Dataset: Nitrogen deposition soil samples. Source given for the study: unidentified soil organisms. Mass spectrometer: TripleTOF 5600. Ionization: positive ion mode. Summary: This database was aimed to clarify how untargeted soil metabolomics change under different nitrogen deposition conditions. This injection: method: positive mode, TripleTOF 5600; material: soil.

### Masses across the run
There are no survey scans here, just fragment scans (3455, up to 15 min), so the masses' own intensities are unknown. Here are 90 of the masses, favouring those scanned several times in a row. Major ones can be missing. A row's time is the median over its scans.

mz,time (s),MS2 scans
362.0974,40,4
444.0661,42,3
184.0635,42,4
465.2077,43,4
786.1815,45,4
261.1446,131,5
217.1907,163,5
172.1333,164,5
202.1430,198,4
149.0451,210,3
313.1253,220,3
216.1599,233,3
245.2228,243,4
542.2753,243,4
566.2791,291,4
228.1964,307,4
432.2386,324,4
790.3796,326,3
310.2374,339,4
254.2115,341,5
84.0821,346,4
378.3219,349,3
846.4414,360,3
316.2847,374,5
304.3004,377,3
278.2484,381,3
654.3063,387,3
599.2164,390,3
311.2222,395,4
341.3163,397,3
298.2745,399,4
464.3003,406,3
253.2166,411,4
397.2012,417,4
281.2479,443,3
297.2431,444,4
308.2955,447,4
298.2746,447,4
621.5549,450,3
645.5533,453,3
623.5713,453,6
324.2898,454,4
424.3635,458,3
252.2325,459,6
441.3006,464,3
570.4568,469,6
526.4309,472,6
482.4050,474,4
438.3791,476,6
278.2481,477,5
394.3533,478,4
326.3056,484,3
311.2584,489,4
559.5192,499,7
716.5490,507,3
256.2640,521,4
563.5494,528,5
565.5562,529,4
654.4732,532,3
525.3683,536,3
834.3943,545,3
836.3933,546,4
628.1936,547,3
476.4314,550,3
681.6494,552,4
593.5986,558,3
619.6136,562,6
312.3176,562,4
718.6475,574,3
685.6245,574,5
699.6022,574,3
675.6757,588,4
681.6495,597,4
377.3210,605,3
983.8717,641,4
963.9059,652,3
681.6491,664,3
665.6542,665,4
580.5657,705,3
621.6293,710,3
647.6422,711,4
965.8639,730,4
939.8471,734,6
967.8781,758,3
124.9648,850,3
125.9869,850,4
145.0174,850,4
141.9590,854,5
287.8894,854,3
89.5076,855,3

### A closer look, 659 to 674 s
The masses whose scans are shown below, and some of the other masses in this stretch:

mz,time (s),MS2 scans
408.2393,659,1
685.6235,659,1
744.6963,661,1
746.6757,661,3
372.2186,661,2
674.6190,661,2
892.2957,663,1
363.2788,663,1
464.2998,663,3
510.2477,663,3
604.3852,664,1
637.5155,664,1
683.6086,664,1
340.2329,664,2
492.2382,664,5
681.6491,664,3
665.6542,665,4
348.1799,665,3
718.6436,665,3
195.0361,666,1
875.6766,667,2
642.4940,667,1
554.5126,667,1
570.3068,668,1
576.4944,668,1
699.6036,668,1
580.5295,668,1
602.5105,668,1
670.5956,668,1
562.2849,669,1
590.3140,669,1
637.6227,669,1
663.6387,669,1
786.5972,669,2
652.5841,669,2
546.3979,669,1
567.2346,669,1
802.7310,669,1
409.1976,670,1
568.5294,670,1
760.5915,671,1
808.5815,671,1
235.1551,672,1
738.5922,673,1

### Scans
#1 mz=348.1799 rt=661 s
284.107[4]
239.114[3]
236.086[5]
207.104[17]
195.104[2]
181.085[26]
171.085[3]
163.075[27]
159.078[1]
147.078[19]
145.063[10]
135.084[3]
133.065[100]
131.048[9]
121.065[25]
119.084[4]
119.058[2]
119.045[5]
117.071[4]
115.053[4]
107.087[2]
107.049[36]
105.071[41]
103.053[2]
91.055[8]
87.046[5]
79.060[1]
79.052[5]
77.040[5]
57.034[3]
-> Likely formula C19H22O5 ([M+NH4]+, ion C19H26NO5+).
Assigned peaks:
  77.040 C6H5+
  87.046 C4H7O2+
  91.055 C7H7+
  105.071 C8H9+
  107.049 C7H7O+
  121.065 C8H9O+
  133.065 C9H9O+
  163.075 C10H11O2+
  181.085 C10H13O3+
  207.104 C12H15O3+
Structure candidates for C19H22O5 [M+NH4]+, most likely first:
  OCC(O)COc1ccc(Cc2ccc(OCC3CO3)cc2)cc1 14%
  OCC(O)COc1ccccc1Cc1ccccc1OCC1CO1 6%
  OCC(O)COc1ccccc1Cc1ccc(OCC2CO2)cc1 5%
  none of these 75%

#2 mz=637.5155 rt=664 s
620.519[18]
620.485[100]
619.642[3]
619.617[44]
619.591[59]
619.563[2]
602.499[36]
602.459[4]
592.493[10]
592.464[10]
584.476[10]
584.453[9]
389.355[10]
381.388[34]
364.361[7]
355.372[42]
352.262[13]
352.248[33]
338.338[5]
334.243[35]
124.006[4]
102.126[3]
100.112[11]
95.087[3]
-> Mass differences fit CH3NO to 592.493. Fragments with one fitting formula: 100.112 C6H14N+. No formula scored well. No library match.

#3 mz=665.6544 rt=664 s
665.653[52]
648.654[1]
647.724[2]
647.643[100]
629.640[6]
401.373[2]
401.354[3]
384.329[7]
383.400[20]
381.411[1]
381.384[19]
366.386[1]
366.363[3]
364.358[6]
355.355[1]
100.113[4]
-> Ion formula C42H85N2O3+; adduct and structure open. Likely class: Fatty Acyls.
Assigned peaks:
  100.113 C6H14N+
  364.358 C24H46NO+
  381.384 C24H49N2O+
  383.400 C24H51N2O+
  629.640 C42H81N2O+ (loss of 2 H2O)
  647.643 C42H83N2O2+ (loss of H2O)
  665.653 C42H85N2O3+ (precursor)

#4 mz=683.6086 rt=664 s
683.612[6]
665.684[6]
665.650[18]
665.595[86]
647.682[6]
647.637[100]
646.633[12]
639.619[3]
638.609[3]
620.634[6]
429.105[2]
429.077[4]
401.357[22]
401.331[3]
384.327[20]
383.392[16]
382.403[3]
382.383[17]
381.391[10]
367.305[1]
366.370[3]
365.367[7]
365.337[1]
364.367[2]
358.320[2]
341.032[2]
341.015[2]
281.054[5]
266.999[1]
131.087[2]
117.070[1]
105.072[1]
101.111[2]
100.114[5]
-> Best ion formula, uncertain: C44H79N2O3+. Another ion of the same compound would help confirm this.

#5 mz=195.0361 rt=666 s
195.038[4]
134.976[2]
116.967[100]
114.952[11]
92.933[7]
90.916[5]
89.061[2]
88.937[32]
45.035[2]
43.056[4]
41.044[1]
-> Reads as inorganic or metal-containing ion.

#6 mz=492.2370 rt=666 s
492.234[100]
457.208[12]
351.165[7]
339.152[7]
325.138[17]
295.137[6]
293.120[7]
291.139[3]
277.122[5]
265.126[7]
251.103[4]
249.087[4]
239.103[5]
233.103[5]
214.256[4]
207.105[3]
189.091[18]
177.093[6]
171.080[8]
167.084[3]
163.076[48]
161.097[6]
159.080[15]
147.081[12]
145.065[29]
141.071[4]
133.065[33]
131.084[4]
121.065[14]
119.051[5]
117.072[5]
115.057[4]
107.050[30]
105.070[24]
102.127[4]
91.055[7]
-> Likely formula C29H30O6 ([M+NH4]+, ion C29H34NO6+).
Assigned peaks:
  91.055 C7H7+
  105.070 C8H9+
  107.050 C7H7O+
  119.051 C8H7O+
  121.065 C8H9O+
  133.065 C9H9O+
  141.071 C11H9+
  145.065 C10H9O+
  147.081 C10H11O+
  159.080 C11H11O+
  161.097 C11H13O+
  163.076 C10H11O2+
  167.084 C13H11+
  171.080 C12H11O+
  177.093 C11H13O2+
  189.091 C12H13O2+
  233.103 C10H17O6+
  277.122 C19H17O2+
  291.139 C20H19O2+
  293.120 C19H17O3+
  492.234 C29H34NO6+ (precursor)
Structure candidates for C29H30O6 [M+NH4]+, most likely first:
  c1ccc(OCC2CO2)c(Cc2cccc(Cc3ccccc3OCC3CO3)c2OCC2CO2)c1 9%
  CC(c1ccc(OCC2CO2)cc1)(c1ccc(OCC2CO2)cc1)c1ccc(OCC2CO2)cc1 6%
  c1cc(OCC2CO2)ccc1Cc1ccc(Cc2ccc(OCC3CO3)cc2)c(OCC2CO2)c1 4%
  none of these 81%

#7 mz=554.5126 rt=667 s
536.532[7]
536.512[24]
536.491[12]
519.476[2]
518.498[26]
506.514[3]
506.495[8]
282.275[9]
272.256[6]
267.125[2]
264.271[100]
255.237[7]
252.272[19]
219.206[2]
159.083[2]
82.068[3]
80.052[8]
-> Likely formula C34H67NO4 ([M+H]+, ion C34H68NO4+). Likely class: Organooxygen compounds. This scan alone may not settle the call.
Assigned peaks:
  264.271 C18H34N+
  506.495 C33H64NO2+ (loss of CH4O2)
  518.498 C34H64NO2+ (loss of 2 H2O)

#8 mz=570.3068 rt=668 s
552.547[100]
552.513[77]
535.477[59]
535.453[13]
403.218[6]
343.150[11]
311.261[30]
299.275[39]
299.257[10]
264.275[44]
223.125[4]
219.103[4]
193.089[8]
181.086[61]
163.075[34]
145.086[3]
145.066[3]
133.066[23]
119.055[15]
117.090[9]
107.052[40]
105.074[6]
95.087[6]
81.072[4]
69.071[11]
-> Fragments with one fitting formula: 95.087 C7H11+, 69.071 C5H9+. No formula scored well. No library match.

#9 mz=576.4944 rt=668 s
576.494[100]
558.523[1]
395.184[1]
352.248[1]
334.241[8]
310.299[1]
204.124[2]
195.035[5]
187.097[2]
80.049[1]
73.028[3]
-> Appears at about the same time as scan 7, and together they fit one molecule, C34H67NO4, as [M+H]+ there and [M+Na]+ here. So this ion is probably C34H67NNaO4+.

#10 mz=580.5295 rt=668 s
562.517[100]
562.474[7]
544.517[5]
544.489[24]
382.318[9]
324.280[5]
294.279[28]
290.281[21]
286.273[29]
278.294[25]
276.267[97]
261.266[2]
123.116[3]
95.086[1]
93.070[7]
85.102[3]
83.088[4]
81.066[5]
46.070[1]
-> Tentatively the lipid Cer 36:2;O3 (C36H69NO4, [M+H]+).
Assigned peaks:
  93.070 C7H9+
  276.267 C19H34N+
  286.273 C17H36NO2+
  294.279 C19H36NO+
  562.517 C36H68NO3+ (loss of H2O)

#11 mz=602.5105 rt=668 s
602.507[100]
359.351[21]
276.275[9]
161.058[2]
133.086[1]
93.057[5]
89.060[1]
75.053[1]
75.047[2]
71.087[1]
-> Appears at about the same time as scan 10, and the two masses fit one molecule, C36H69NO4, as [M+H]+ there and [M+Na]+ here. Tentatively the lipid Cer 36:2;O3 (C36H69NO4, [M+Na]+). Another ion of the same compound would help confirm this.
Assigned peaks:
  161.058 C8H10NaO2+
  359.351 C22H47O3+
  602.507 C36H69NNaO4+ (precursor)

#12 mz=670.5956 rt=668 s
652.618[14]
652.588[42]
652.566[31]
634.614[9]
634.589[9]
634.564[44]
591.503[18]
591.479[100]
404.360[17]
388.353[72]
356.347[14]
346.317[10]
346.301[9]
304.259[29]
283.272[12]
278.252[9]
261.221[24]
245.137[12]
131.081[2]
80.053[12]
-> Best ion formula, uncertain: C40H80NO6+. This scan alone may not settle the call.

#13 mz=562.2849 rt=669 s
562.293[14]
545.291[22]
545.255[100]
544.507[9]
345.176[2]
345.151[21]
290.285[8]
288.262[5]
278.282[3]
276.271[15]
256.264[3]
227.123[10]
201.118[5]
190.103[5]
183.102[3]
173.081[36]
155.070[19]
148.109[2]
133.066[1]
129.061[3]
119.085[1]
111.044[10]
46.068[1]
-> Candidate ion formulas, none certain: C30H39F3N3O4+ 0.15. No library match.

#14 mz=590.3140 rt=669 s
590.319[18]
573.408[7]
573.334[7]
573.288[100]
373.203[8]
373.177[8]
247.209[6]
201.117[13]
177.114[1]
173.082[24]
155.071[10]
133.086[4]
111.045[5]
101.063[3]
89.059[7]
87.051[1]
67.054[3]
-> Likely formula C28H44O12 ([M+NH4]+, ion C28H48NO12+).
Assigned peaks:
  89.059 C4H9O2+
  111.045 C6H7O2+
  155.071 C8H11O3+
  173.082 C8H13O4+
  573.288 C28H45O12+ (loss of NH3)
  590.319 C28H48NO12+ (precursor)
Structure candidates for C28H44O12 [M+NH4]+, most likely first:
  O=C1CCCCC(=O)OCCCCOC(=O)CCC(=O)OCCCCOC(=O)CCCCC(=O)OCCCCO1 (in silico) 11%
  none of these 89%

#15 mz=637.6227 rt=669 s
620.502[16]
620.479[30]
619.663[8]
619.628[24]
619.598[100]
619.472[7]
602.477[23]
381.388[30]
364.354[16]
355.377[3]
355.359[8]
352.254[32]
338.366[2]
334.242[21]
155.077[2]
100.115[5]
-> Ion formula C40H81N2O3+; adduct and structure open. This scan alone may not settle the call. Some main peaks are unassigned, so the spectrum may be mixed.

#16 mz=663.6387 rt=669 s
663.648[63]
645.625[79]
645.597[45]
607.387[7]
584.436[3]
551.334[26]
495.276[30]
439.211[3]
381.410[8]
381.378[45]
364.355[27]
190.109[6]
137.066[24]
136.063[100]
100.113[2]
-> Ion formula C42H83N2O3+; adduct and structure open. Another ion of the same compound would help confirm this.
Assigned peaks:
  364.355 C24H46NO+
  381.410 C26H53O+
  645.625 C42H81N2O2+ (loss of H2O)
  663.648 C42H83N2O3+ (precursor)

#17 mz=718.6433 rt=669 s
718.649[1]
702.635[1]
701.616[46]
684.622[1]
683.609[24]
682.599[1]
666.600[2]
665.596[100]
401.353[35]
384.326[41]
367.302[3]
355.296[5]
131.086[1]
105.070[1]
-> Likely formula C44H80N2O4 ([M+NH4]+, ion C44H84N3O4+).
Assigned peaks:
  355.296 C20H39N2O3+
  401.353 C26H45N2O+
  665.596 C44H77N2O2+ (loss of 2 H2O + NH3)
  683.609 C44H79N2O3+ (loss of H2O + NH3)
  701.616 C44H81N2O4+ (loss of NH3)
  718.649 C44H84N3O4+ (precursor)

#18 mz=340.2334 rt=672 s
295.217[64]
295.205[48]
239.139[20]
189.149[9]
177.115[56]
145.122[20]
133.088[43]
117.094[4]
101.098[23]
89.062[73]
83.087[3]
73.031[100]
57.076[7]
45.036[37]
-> Best ion formula, uncertain: C15H34NO7+. This spectrum alone may not be enough to confirm it. Some main peaks are unassigned, so the spectrum may be mixed.

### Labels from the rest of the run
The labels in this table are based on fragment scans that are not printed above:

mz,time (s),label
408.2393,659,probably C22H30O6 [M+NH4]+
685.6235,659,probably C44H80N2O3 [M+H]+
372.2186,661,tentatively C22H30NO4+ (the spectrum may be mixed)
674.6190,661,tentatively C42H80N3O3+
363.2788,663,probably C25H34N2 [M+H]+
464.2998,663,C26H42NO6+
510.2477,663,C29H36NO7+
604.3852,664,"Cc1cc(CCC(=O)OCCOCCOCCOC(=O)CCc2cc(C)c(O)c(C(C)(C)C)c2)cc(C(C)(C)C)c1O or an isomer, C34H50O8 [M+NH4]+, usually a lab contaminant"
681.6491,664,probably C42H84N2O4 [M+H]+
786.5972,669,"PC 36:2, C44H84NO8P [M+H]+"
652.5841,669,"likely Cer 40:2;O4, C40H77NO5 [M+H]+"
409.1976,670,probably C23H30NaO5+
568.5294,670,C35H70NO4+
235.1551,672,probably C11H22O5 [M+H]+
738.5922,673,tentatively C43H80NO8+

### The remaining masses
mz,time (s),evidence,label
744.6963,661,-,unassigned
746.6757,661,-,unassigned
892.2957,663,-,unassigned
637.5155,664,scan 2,unassigned
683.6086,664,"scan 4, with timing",probably [M+H-H2O]+ of the molecule that gives 718.6436 (C44H80N2O4)
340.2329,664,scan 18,tentatively C15H34NO7+ (the spectrum may be mixed)
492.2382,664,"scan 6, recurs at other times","probably C29H30O6 [M+NH4]+ (perhaps background, or a peak's tail)"
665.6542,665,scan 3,C42H85N2O3+
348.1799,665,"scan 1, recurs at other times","probably C19H22O5 [M+NH4]+ (perhaps background, or a peak's tail)"
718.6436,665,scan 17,probably C44H80N2O4 [M+NH4]+
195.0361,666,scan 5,probably an inorganic or metal-containing ion
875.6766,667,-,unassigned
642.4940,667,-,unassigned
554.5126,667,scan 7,probably C34H67NO4 [M+H]+
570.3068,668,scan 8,unassigned
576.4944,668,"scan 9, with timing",probably [M+Na]+ of the molecule that gives 554.5126 (C34H67NO4)
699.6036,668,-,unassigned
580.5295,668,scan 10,"tentatively Cer 36:2;O3, C36H69NO4 [M+H]+"
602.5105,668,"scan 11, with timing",probably [M+Na]+ of the molecule that gives 580.5295 (tentatively Cer 36:2;O3)
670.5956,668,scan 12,tentatively C40H80NO6+
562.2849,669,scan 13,unassigned
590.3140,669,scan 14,probably C28H44O12 [M+NH4]+
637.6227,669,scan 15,probably C40H81N2O3+ (the spectrum may be mixed)
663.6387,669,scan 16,probably C42H83N2O3+
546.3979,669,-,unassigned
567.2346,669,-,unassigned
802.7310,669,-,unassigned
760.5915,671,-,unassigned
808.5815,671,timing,probably [M+Na]+ of the molecule that gives 786.5972 (PC 36:2)

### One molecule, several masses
- At 665 s, 2 masses probably come from one molecule, C44H80N2O4: 718.6436 [M+NH4]+ and 683.6086 [M+H-H2O]+.
- At 667 s, 2 masses probably come from one molecule, C34H67NO4: 554.5126 [M+H]+ and 576.4944 [M+Na]+.
- At 668 s, 2 masses probably come from one molecule, tentatively Cer 36:2;O3 (C36H69NO4): 580.5295 [M+H]+ and 602.5105 [M+Na]+.
- At 669 s, 2 masses probably come from one molecule, PC 36:2 (C44H84NO8P): 786.5972 [M+H]+ and 808.5815 [M+Na]+.